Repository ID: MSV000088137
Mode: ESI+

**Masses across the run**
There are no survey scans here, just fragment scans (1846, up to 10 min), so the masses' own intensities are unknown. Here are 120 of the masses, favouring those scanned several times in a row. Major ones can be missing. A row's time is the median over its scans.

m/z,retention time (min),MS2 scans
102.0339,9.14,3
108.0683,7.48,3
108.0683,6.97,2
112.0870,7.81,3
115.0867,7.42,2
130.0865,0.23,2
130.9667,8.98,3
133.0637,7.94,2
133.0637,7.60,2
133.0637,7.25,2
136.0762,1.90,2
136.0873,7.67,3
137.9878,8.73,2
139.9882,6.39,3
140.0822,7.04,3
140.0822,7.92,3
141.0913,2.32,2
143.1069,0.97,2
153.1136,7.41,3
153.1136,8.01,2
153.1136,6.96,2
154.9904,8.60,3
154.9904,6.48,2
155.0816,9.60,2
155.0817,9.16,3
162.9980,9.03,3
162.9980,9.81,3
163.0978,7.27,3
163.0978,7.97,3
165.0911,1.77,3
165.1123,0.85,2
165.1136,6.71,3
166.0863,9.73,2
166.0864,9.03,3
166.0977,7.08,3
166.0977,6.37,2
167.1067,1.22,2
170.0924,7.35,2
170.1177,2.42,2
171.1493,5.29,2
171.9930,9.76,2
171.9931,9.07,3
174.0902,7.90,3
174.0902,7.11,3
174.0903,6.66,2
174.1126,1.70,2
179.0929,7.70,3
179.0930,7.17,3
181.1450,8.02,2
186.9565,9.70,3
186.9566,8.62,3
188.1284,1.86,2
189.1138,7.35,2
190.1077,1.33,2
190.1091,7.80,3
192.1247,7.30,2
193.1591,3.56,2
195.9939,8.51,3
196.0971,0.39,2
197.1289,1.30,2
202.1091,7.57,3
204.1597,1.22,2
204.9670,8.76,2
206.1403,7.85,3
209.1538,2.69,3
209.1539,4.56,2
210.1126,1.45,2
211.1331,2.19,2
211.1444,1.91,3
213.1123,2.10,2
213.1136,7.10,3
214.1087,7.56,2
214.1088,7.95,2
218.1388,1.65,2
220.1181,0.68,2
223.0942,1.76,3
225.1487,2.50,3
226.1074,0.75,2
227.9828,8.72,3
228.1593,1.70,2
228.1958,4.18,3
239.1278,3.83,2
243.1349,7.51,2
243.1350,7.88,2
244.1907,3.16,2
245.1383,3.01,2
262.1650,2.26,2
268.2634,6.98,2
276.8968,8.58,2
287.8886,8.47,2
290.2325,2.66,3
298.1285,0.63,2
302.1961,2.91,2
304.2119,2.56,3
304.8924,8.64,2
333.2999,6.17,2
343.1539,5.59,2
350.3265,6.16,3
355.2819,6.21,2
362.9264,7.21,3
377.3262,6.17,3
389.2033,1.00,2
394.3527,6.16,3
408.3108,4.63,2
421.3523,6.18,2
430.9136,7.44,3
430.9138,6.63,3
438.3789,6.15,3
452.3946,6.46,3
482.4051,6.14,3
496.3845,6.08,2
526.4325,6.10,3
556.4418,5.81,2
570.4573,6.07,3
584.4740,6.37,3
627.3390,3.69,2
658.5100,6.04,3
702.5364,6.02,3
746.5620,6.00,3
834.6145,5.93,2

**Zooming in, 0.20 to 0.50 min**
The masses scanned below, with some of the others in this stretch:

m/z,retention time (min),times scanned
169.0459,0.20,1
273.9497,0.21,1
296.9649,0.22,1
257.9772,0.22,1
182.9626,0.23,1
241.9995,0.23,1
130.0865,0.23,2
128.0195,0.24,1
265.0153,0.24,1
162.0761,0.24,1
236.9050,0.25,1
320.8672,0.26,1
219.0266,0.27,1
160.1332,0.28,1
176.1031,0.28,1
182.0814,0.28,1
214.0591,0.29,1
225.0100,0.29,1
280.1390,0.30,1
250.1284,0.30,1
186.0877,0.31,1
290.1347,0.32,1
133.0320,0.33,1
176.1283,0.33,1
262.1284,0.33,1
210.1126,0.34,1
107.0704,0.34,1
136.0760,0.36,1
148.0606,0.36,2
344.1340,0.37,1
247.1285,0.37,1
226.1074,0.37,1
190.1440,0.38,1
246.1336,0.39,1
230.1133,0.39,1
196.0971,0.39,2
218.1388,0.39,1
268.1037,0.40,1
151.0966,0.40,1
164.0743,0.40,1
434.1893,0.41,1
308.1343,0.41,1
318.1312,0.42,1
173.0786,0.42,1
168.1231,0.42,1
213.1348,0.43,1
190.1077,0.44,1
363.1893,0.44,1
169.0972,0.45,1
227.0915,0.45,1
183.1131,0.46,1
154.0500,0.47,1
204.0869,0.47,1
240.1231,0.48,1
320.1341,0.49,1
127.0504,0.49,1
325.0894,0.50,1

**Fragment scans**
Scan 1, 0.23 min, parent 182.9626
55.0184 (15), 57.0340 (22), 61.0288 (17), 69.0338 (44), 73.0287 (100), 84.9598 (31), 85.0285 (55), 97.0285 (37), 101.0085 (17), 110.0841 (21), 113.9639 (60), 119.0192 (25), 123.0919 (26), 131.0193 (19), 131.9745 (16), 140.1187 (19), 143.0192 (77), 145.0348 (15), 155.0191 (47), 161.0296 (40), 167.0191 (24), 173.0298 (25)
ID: Likely inorganic or metal-containing ion. A better scan would help confirm this.

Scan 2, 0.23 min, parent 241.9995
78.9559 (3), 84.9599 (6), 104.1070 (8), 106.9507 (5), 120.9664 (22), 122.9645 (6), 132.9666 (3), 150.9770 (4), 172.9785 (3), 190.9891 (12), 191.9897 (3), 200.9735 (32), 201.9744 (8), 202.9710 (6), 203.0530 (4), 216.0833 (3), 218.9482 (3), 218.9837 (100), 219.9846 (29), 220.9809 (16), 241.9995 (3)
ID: Likely inorganic or metal-containing ion.

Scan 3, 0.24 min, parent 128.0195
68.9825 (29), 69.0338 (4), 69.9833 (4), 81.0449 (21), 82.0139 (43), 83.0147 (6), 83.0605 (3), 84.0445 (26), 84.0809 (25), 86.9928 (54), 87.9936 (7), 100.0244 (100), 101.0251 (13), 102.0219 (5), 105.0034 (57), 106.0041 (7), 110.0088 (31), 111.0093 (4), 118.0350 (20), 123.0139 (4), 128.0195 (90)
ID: Reads as magnesium adduct ion (MgC3H6NO3+).

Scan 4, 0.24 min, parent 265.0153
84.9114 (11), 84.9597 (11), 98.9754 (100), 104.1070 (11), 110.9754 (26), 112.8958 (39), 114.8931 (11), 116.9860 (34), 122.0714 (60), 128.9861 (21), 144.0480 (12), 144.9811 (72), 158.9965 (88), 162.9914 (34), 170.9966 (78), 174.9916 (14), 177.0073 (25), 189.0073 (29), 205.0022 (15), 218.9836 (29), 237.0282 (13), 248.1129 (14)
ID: Reads as calcium adduct ion (CaC12H10O3Na+).

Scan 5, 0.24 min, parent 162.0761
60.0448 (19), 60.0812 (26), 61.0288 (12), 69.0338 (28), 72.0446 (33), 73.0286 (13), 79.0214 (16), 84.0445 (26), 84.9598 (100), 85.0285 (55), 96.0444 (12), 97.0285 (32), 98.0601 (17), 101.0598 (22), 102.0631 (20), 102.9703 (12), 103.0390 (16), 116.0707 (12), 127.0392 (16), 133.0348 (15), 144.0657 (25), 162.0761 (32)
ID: Ion formula C6H12NO4+; adduct and structure open.
Peaks:
162.0761: C6H12NO4+ (precursor)
144.0657: C6H10NO3+ (loss of H2O)
127.0392: C6H7O3+ (loss of H2O + NH3)
116.0707: C5H10NO2+ (loss of CH2O2)
103.0390: C4H7O3+ (loss of C2H5NO)
101.0598: C5H9O2+ (loss of CH3NO2)
98.0601: C5H8NO+ (loss of CH2O2 + H2O)
97.0285: C5H5O2+
96.0444: C5H6NO+
85.0285: C4H5O2+ (loss of C2H7NO2)
84.0445: C4H6NO+ (loss of C2H6O3)
73.0286: C3H5O2+ (loss of C3H7NO2)
72.0446: C3H6NO+ (loss of C3H6O3)
69.0338: C4H5O+ (loss of C2H7NO3)
61.0288: C2H5O2+ (loss of C4H7NO2)
60.0812: C3H10N+ (loss of C3H2O4)
60.0448: C2H6NO+ (loss of C4H6O3)

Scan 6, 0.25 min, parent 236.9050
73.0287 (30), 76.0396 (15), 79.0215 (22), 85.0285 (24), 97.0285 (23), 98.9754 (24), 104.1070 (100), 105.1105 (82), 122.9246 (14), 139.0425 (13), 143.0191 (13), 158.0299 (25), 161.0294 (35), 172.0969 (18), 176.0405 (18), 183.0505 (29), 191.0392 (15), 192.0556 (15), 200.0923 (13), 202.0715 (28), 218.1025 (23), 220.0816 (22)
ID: Unknown.

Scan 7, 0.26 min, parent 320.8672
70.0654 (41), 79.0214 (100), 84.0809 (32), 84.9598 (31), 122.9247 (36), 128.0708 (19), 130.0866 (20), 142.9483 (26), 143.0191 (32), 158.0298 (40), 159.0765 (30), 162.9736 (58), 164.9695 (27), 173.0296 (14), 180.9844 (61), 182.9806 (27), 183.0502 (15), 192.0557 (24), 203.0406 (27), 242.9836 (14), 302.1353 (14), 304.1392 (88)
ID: Low-mass fragments fit 84.0809 C5H10N+, 70.0654 C4H8N+. Commonly read as 84.0809 (lysine or pipecolate immonium), 70.0654 (proline immonium), though other structures fit.

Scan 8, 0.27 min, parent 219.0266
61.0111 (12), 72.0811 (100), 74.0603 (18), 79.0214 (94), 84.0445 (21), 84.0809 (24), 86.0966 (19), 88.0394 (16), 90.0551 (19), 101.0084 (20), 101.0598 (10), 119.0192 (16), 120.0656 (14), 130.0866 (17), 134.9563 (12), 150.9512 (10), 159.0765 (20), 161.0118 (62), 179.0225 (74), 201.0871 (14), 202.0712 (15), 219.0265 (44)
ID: Low-mass fragments fit 90.0551 C3H8NO2+, 88.0394 C3H6NO2+, 84.0445 C4H6NO+, 74.0603 C3H8NO+. Commonly read as 84.0445 (glutamate or glutamine fragment), though other structures fit.

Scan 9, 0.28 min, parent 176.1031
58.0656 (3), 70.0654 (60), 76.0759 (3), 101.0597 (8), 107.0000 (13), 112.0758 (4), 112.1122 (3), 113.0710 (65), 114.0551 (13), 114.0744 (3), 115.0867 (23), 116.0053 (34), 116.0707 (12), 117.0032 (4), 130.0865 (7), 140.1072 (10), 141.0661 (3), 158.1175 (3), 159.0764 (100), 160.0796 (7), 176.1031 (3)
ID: [M+H]+ of C6H13N3O3. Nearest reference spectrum Citrulline, NC(=O)NCCCC(N)C(=O)O; the fit is partial, so an isomer is as likely. Compound class: Carboxylic acids and derivatives.
Peaks:
176.1031: C6H14N3O3+ (precursor)
159.0764: C6H11N2O3+ (loss of NH3)
141.0661: C6H9N2O2+ (loss of H2O + NH3)
116.0707: C5H10NO2+ (loss of CH4N2O)
115.0867: C5H11N2O+ (loss of CH3NO2)
114.0551: C5H8NO2+ (loss of CH6N2O)
113.0710: C5H9N2O+ (loss of CH5NO2)
70.0654: C4H8N+ (loss of C2H6N2O3)

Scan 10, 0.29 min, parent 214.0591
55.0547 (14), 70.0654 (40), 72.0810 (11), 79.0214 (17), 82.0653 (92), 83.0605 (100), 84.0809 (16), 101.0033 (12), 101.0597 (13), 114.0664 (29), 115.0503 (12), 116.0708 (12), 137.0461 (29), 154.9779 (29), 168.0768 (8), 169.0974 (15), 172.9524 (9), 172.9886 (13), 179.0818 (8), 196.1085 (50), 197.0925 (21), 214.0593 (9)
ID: Comes out with scan 9, and together they fit one molecule, C6H13N3O3, as [M+H]+ there and [M+K]+ here. The ion is then C6H13KN3O3+.
Peaks:
214.0593: C6H13KN3O3+ (precursor)
116.0708: C5H10NO2+ (loss of CH3KN2O)
115.0503: C4H7N2O2+ (loss of C2H6KNO)
114.0664: C4H8N3O+ (loss of C2H5KO2)
101.0597: C5H9O2+ (loss of CH4KN3O)
84.0809: C5H10N+ (loss of CH3KN2O3)
83.0605: C4H7N2+ (loss of C2H6KNO3)
82.0653: C5H8N+ (loss of CH5KN2O3)
72.0810: C4H10N+ (loss of C2H3KN2O3)
70.0654: C4H8N+ (loss of C2H5KN2O3)
55.0547: C4H7+ (loss of C2H6KN3O3)
Candidates for C6H13N3O3 [M+K]+, with the chance of each:
Citrulline, NC(=O)NCCCC(N)C(=O)O (0.17)
not listed (0.83)

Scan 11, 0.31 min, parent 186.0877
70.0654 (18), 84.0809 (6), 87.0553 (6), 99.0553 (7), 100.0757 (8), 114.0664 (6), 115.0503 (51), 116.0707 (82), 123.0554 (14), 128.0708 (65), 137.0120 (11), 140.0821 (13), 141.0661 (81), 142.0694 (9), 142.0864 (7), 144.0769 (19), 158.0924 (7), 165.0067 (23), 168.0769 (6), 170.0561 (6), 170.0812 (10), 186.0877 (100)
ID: Ion formula probably C7H12N3O3+.
Peaks:
186.0877: C7H12N3O3+ (precursor)
170.0561: C6H8N3O3+ (loss of CH4)
168.0769: C7H10N3O2+ (loss of H2O)
158.0924: C6H12N3O2+ (loss of CO)
144.0769: C5H10N3O2+ (loss of C2H2O)
141.0661: C6H9N2O2+ (loss of CH3NO)
140.0821: C6H10N3O+ (loss of CH2O2)
128.0708: C6H10NO2+ (loss of CH2N2O)
123.0554: C6H7N2O+ (loss of CH5NO2)
116.0707: C5H10NO2+ (loss of C2H2N2O)
115.0503: C4H7N2O2+ (loss of C3H5NO)
114.0664: C4H8N3O+ (loss of C3H4O2)
100.0757: C5H10NO+ (loss of C2H2N2O2)
99.0553: C4H7N2O+ (loss of C3H5NO2)
87.0553: C3H7N2O+ (loss of C4H5NO2)
84.0809: C5H10N+ (loss of C2H2N2O3)
70.0654: C4H8N+ (loss of C3H4N2O3)
Candidates for C7H11N3O3 [M+H]+, with the chance of each:
N=C(N)C(=O)N1CCCC1C(=O)O (in silico) (0.11)
not listed (0.89)

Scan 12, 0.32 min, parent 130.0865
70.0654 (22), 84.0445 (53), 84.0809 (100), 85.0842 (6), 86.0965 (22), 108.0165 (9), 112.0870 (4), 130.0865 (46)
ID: [M+H]+ of C6H11NO2; best candidate, uncertain: Pipecolic acid, O=C(O)C1CCCCN1. Likely class: Carboxylic acids and derivatives.
Peaks:
130.0865: C6H12NO2+ (precursor)
86.0965: C5H12N+ (loss of CO2)
84.0809: C5H10N+ (loss of CH2O2)
84.0445: C4H6NO+ (loss of C2H6O)
70.0654: C4H8N+ (loss of C2H4O2)
Candidates for C6H11NO2 [M+H]+, with the chance of each:
Pipecolic acid, O=C(O)C1CCCCN1 (0.68)
not listed (0.32)

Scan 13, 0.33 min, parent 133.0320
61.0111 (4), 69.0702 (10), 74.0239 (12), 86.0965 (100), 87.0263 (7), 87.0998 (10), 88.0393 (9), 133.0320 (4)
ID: Low-mass fragments fit 69.0702 C5H9+.

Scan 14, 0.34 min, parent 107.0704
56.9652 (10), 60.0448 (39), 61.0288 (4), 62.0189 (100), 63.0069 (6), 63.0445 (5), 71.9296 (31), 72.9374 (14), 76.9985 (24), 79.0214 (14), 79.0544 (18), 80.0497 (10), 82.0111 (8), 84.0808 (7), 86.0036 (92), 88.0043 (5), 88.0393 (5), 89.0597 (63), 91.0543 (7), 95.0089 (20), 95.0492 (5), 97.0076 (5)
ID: Ion formula C4H11O3+; adduct and structure open. A better scan would help confirm this. Some main peaks are unassigned, so the spectrum may be mixed.

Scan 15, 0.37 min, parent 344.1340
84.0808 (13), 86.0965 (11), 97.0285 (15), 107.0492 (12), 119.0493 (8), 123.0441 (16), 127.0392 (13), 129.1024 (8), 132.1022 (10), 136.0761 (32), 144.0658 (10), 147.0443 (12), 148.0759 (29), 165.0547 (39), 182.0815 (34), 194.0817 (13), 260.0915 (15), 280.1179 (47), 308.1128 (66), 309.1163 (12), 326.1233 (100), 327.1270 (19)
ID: Likely formula C15H21NO8 ([M+H]+, ion C15H22NO8+).
Peaks:
326.1233: C15H20NO7+ (loss of H2O)
308.1128: C15H18NO6+ (loss of 2 H2O)
280.1179: C14H18NO5+ (loss of CH2O2 + H2O)
260.0915: C14H14NO4+
194.0817: C10H12NO3+ (loss of C5H10O5)
182.0815: C9H12NO3+ (loss of C6H10O5)
165.0547: C9H9O3+ (loss of C6H13NO5)
148.0759: C9H10NO+ (loss of C6H12O7)
147.0443: C9H7O2+ (loss of C6H15NO6)
144.0658: C6H10NO3+
136.0761: C8H10NO+
132.1022: C6H14NO2+
127.0392: C6H7O3+
123.0441: C7H7O2+
119.0493: C8H7O+
107.0492: C7H7O+
97.0285: C5H5O2+
86.0965: C5H12N+
84.0808: C5H10N+
Candidates for C15H21NO8 [M+H]+, with the chance of each:
N-(1-deoxy-fructopyranos-1-yl)-tyrosine betaine, O=C(O)C(Cc1ccc(O)cc1)NCC1(O)OCC(O)C(O)C1O (0.18)
N-Fructosyl tyrosine, O=C(O)C(Cc1ccc(O)cc1)NCC1(O)OC(CO)C(O)C1O (0.17)
O=C(O)C(Cc1ccc(O)cc1)NCC(=O)C(O)C(O)C(O)CO (0.03)
not listed (0.62)

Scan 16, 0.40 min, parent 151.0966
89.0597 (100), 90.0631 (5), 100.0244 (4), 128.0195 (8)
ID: Likely Triethylene glycol, OCCOCCOCCO (C6H14O4, [M+H]+). Likely class: Organooxygen compounds.
Peaks:
89.0597: C4H9O2+ from *CCOCCO
Candidates for C6H14O4 [M+H]+, with the chance of each:
Triethylene glycol, OCCOCCOCCO (0.76)
not listed (0.24)

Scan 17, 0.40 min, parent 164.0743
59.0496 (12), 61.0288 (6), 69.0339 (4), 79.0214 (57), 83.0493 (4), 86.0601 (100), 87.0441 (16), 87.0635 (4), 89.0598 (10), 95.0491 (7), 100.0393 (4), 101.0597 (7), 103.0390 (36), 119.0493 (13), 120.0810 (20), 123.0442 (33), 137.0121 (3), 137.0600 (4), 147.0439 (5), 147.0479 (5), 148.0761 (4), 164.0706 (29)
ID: Ion formula probably C6H14NO2S+. Another ion of the same compound would help confirm this.
Peaks:
147.0479: C6H11O2S+ (loss of NH3)
101.0597: C5H9O2+ (loss of CH5NS)
95.0491: C6H7O+
89.0598: C4H9O2+ (loss of C2H5NS)
87.0441: C4H7O2+ (loss of C2H7NS)
86.0601: C4H8NO+ (loss of C2H6OS)
79.0214: C2H7OS+ (loss of C4H7NO)
61.0288: C2H5O2+ (loss of C4H9NS)
59.0496: C3H7O+ (loss of C3H7NOS)

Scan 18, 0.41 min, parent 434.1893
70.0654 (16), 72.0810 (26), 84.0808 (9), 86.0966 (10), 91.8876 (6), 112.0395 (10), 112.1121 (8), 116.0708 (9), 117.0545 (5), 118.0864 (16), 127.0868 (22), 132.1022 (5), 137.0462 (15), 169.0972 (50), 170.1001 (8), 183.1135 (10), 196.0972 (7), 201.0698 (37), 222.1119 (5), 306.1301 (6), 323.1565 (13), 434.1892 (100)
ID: Likely formula C17H31N5O4S2 ([M+H]+, ion C17H32N5O4S2+). A better scan would help confirm this.
Peaks:
434.1892: C17H32N5O4S2+ (precursor)
323.1565: C12H27N4O2S2+ (loss of C5H5NO2)
306.1301: C12H24N3O2S2+ (loss of C5H8N2O2)
222.1119: C12H16NO3+
196.0972: C10H14NO3+
183.1135: C9H15N2O2+
169.0972: C8H13N2O2+
132.1022: C6H14NO2+
127.0868: C6H11N2O+
118.0864: C5H12NO2+
117.0545: C5H9O3+
116.0708: C5H10NO2+
112.1121: C7H14N+
112.0395: C5H6NO2+
86.0966: C5H12N+
84.0808: C5H10N+
72.0810: C4H10N+
70.0654: C4H8N+

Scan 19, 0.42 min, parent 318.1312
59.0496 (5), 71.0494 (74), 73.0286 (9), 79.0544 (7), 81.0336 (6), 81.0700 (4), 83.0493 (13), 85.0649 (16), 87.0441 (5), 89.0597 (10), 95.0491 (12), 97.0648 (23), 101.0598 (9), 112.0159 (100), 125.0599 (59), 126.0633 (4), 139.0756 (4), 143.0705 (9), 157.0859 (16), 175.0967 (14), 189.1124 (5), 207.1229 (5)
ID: Low-mass fragments fit 157.0859 C8H13O3+, 143.0705 C7H11O3+, 125.0599 C7H9O2+, 101.0598 C5H9O2+, 97.0648 C6H9O+, 95.0491 C6H7O+, 89.0597 C4H9O2+, 85.0649 C5H9O+, 83.0493 C5H7O+, 81.0336 C5H5O+, 79.0544 C6H7+, 73.0286 C3H5O2+, 71.0494 C4H7O+. Formula candidates: C15H21NNaO5+, score 0.13; C10H25NO8P+, score 0.10.

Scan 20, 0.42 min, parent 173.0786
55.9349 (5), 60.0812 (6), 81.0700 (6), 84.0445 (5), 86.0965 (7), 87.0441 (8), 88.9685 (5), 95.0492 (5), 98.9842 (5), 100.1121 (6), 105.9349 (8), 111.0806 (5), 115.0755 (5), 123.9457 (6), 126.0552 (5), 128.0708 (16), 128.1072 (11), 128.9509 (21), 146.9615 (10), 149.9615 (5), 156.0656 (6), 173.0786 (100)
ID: Appears at about the same time as scan 16, and the two masses fit one molecule, C6H14O4, as [M+H]+ there and [M+Na]+ here. Going by this scan only: Likely inorganic or metal-containing ion. A better scan would help confirm this.

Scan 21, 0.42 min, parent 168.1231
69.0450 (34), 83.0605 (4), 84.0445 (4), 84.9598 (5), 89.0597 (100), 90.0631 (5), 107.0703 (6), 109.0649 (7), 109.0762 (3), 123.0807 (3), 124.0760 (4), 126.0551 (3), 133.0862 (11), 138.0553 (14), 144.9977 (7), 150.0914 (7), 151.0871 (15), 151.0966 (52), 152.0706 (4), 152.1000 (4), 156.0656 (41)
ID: Elutes with scan 16, and the two masses fit one molecule, C6H14O4, as [M+H]+ there and [M+NH4]+ here. The ion is then C6H18NO4+.
Peaks:
151.0966: C6H15O4+ (loss of NH3)
133.0862: C6H13O3+ (loss of H2O + NH3)
107.0703: C4H11O3+ (loss of C2H7NO)
89.0597: C4H9O2+
Candidates for C6H14O4 [M+NH4]+, with the chance of each:
Triethylene glycol, OCCOCCOCCO (0.32)
not listed (0.68)

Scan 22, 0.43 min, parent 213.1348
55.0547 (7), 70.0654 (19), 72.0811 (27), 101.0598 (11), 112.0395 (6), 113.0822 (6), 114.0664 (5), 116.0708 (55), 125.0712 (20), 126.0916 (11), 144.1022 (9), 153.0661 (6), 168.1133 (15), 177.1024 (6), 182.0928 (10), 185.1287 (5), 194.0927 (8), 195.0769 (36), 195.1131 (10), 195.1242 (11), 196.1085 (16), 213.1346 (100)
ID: Likely formula C9H16N4O2 ([M+H]+, ion C9H17N4O2+).
Peaks:
213.1346: C9H17N4O2+ (precursor)
196.1085: C9H14N3O2+ (loss of NH3)
195.1242: C9H15N4O+ (loss of H2O)
182.0928: C8H12N3O2+ (loss of CH5N)
168.1133: C8H14N3O+ (loss of CH3NO)
153.0661: C7H9N2O2+ (loss of C2H8N2)
144.1022: C7H14NO2+ (loss of C2H3N3)
126.0916: C7H12NO+ (loss of C2H5N3O)
125.0712: C6H9N2O+ (loss of C3H8N2O)
116.0708: C5H10NO2+ (loss of C4H7N3)
114.0664: C4H8N3O+ (loss of C5H9NO)
113.0822: C4H9N4+ (loss of C5H8O2)
112.0395: C5H6NO2+ (loss of C4H11N3)
101.0598: C5H9O2+ (loss of C4H8N4)
72.0811: C4H10N+ (loss of C5H7N3O2)
70.0654: C4H8N+ (loss of C5H9N3O2)
55.0547: C4H7+ (loss of C5H10N4O2)

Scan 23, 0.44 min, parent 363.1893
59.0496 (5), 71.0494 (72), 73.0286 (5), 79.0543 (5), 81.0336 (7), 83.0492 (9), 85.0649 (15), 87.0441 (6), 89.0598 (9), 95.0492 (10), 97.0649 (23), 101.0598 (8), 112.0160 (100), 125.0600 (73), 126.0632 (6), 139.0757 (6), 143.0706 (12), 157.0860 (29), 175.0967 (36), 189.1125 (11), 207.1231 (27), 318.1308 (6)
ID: Low-mass fragments fit 157.0860 C8H13O3+, 143.0706 C7H11O3+, 139.0757 C8H11O2+, 125.0600 C7H9O2+, 101.0598 C5H9O2+, 97.0649 C6H9O+, 95.0492 C6H7O+, 89.0598 C4H9O2+, 87.0441 C4H7O2+, 85.0649 C5H9O+, 83.0492 C5H7O+, 81.0336 C5H5O+, 79.0543 C6H7+, 73.0286 C3H5O2+, 71.0494 C4H7O+, 59.0496 C3H7O+.

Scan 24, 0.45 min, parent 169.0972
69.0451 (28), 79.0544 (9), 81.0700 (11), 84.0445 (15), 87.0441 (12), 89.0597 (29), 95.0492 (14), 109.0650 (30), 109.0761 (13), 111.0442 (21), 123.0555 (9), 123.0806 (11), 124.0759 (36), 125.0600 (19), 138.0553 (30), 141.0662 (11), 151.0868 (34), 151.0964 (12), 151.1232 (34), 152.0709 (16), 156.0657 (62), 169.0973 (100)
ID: Likely formula C8H12N2O2 ([M+H]+, ion C8H13N2O2+).
Peaks:
169.0973: C8H13N2O2+ (precursor)
152.0709: C8H10NO2+ (loss of NH3)
151.0868: C8H11N2O+ (loss of H2O)
141.0662: C6H9N2O2+ (loss of C2H4)
138.0553: C7H8NO2+ (loss of CH5N)
125.0600: C7H9O2+ (loss of CH4N2)
124.0759: C7H10NO+ (loss of CH3NO)
123.0555: C6H7N2O+ (loss of C2H6O)
111.0442: C6H7O2+ (loss of C2H6N2)
109.0761: C6H9N2+ (loss of C2H4O2)
109.0650: C7H9O+ (loss of CH4N2O)
95.0492: C6H7O+ (loss of C2H6N2O)
87.0441: C4H7O2+ (loss of C4H6N2)
84.0445: C4H6NO+ (loss of C4H7NO)
81.0700: C6H9+ (loss of C2H4N2O2)
79.0544: C6H7+ (loss of C2H6N2O2)
69.0451: C3H5N2+ (loss of C5H8O2)

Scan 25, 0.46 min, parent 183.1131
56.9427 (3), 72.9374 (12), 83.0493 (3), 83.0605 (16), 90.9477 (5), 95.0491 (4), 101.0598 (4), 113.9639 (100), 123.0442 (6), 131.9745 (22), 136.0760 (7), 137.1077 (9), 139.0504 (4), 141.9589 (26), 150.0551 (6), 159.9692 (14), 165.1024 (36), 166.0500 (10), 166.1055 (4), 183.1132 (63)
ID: Ion formula probably C9H15N2O2+. Another ion of the same compound would help confirm this. Some main peaks are unassigned, so the spectrum may be mixed.

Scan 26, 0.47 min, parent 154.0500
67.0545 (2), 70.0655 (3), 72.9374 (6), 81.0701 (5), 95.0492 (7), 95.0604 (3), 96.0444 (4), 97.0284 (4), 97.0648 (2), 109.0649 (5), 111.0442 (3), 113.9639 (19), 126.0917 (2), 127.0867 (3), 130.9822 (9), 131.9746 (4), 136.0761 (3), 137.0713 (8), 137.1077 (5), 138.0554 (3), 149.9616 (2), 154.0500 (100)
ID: Likely formula C7H7NO3 ([M+H]+, ion C7H8NO3+).

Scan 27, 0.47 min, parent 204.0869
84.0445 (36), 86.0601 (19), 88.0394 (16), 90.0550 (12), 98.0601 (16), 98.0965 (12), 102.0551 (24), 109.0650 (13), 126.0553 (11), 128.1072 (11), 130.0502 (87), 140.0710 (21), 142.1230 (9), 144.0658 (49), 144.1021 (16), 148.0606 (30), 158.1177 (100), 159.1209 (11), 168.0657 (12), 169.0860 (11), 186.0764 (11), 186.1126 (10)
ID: Ion formula C8H14NO5+; adduct and structure open. Likely class: Carboxylic acids and derivatives.
Peaks:
186.0764: C8H12NO4+ (loss of H2O)
168.0657: C8H10NO3+ (loss of 2 H2O)
148.0606: C5H10NO4+ (loss of C3H4O)
144.0658: C6H10NO3+ (loss of C2H4O2)
140.0710: C7H10NO2+ (loss of CH2O2 + H2O)
130.0502: C5H8NO3+ (loss of C3H6O2)
126.0553: C6H8NO2+ (loss of C2H6O3)
109.0650: C7H9O+ (loss of CH5NO4)
102.0551: C4H8NO2+ (loss of C4H6O3)
98.0965: C6H12N+ (loss of C2H2O5)
98.0601: C5H8NO+ (loss of C3H6O4)
90.0550: C3H8NO2+ (loss of C5H6O3)
88.0394: C3H6NO2+ (loss of C5H8O3)
86.0601: C4H8NO+ (loss of C4H6O4)
84.0445: C4H6NO+ (loss of C4H8O4)

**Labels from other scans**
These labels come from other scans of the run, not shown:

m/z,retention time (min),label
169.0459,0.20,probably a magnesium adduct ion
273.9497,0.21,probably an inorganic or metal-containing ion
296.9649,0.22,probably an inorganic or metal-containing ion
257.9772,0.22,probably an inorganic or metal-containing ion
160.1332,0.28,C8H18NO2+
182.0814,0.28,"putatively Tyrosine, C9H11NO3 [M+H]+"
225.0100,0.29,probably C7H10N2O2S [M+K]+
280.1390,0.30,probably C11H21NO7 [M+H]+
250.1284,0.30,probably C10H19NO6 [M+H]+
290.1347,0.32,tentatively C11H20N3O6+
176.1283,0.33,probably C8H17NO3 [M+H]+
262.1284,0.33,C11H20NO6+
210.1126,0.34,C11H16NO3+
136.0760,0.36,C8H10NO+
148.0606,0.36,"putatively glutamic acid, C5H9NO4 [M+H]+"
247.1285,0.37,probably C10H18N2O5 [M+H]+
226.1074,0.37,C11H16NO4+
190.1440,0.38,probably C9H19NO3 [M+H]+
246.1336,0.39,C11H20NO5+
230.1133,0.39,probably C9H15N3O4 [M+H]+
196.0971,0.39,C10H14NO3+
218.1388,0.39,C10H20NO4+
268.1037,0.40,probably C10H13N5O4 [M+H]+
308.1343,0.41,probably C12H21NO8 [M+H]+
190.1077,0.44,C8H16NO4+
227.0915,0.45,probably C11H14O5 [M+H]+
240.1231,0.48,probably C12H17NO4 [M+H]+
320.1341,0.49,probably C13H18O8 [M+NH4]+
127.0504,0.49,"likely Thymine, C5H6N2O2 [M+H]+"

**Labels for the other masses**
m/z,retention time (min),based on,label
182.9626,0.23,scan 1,probably an inorganic or metal-containing ion
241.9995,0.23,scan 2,probably an inorganic or metal-containing ion
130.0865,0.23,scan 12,"tentatively Pipecolic acid, C6H11NO2 [M+H]+"
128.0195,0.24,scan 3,probably a magnesium adduct ion
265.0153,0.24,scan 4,probably a calcium adduct ion
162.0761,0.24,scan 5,C6H12NO4+
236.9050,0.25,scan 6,not assigned
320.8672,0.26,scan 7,not assigned
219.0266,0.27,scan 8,not assigned
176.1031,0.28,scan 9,"tentatively Citrulline or an isomer, C6H13N3O3 [M+H]+"
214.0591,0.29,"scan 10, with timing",probably [M+K]+ of the molecule that gives 176.1031 (tentatively Citrulline or an isomer)
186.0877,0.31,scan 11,tentatively C7H12N3O3+
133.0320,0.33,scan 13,not assigned
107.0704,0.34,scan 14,probably C4H11O3+ (the spectrum may be mixed)
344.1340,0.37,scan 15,probably C15H21NO8 [M+H]+
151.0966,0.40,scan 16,"likely Triethylene glycol, C6H14O4 [M+H]+, usually a lab contaminant"
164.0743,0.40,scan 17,tentatively C6H14NO2S+
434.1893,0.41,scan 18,probably C17H31N5O4S2 [M+H]+
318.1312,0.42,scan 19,not assigned
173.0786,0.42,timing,"probably [M+Na]+ of the molecule that gives 151.0966 (likely Triethylene glycol), usually a lab contaminant"
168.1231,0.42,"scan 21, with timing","probably [M+NH4]+ of the molecule that gives 151.0966 (likely Triethylene glycol), usually a lab contaminant"
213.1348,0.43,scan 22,probably C9H16N4O2 [M+H]+
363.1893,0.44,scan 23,not assigned
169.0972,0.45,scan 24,probably C8H12N2O2 [M+H]+
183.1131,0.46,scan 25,tentatively C9H15N2O2+ (the spectrum may be mixed)
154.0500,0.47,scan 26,probably C7H7NO3 [M+H]+
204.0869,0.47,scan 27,C8H14NO5+
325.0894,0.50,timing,probably [M+Na]+ of the molecule that gives 320.1341 (C13H18O8)

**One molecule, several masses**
- At 0.28 min, 2 masses probably come from one molecule, tentatively Citrulline or an isomer (C6H13N3O3): 176.1031 [M+H]+ and 214.0591 [M+K]+.
- At 0.40 min, 3 masses probably come from one molecule, likely Triethylene glycol (C6H14O4), usually a lab contaminant: 151.0966 [M+H]+, 173.0786 [M+Na]+ and 168.1231 [M+NH4]+.
- At 0.49 min, 2 masses probably come from one molecule, C13H18O8: 320.1341 [M+NH4]+ and 325.0894 [M+Na]+.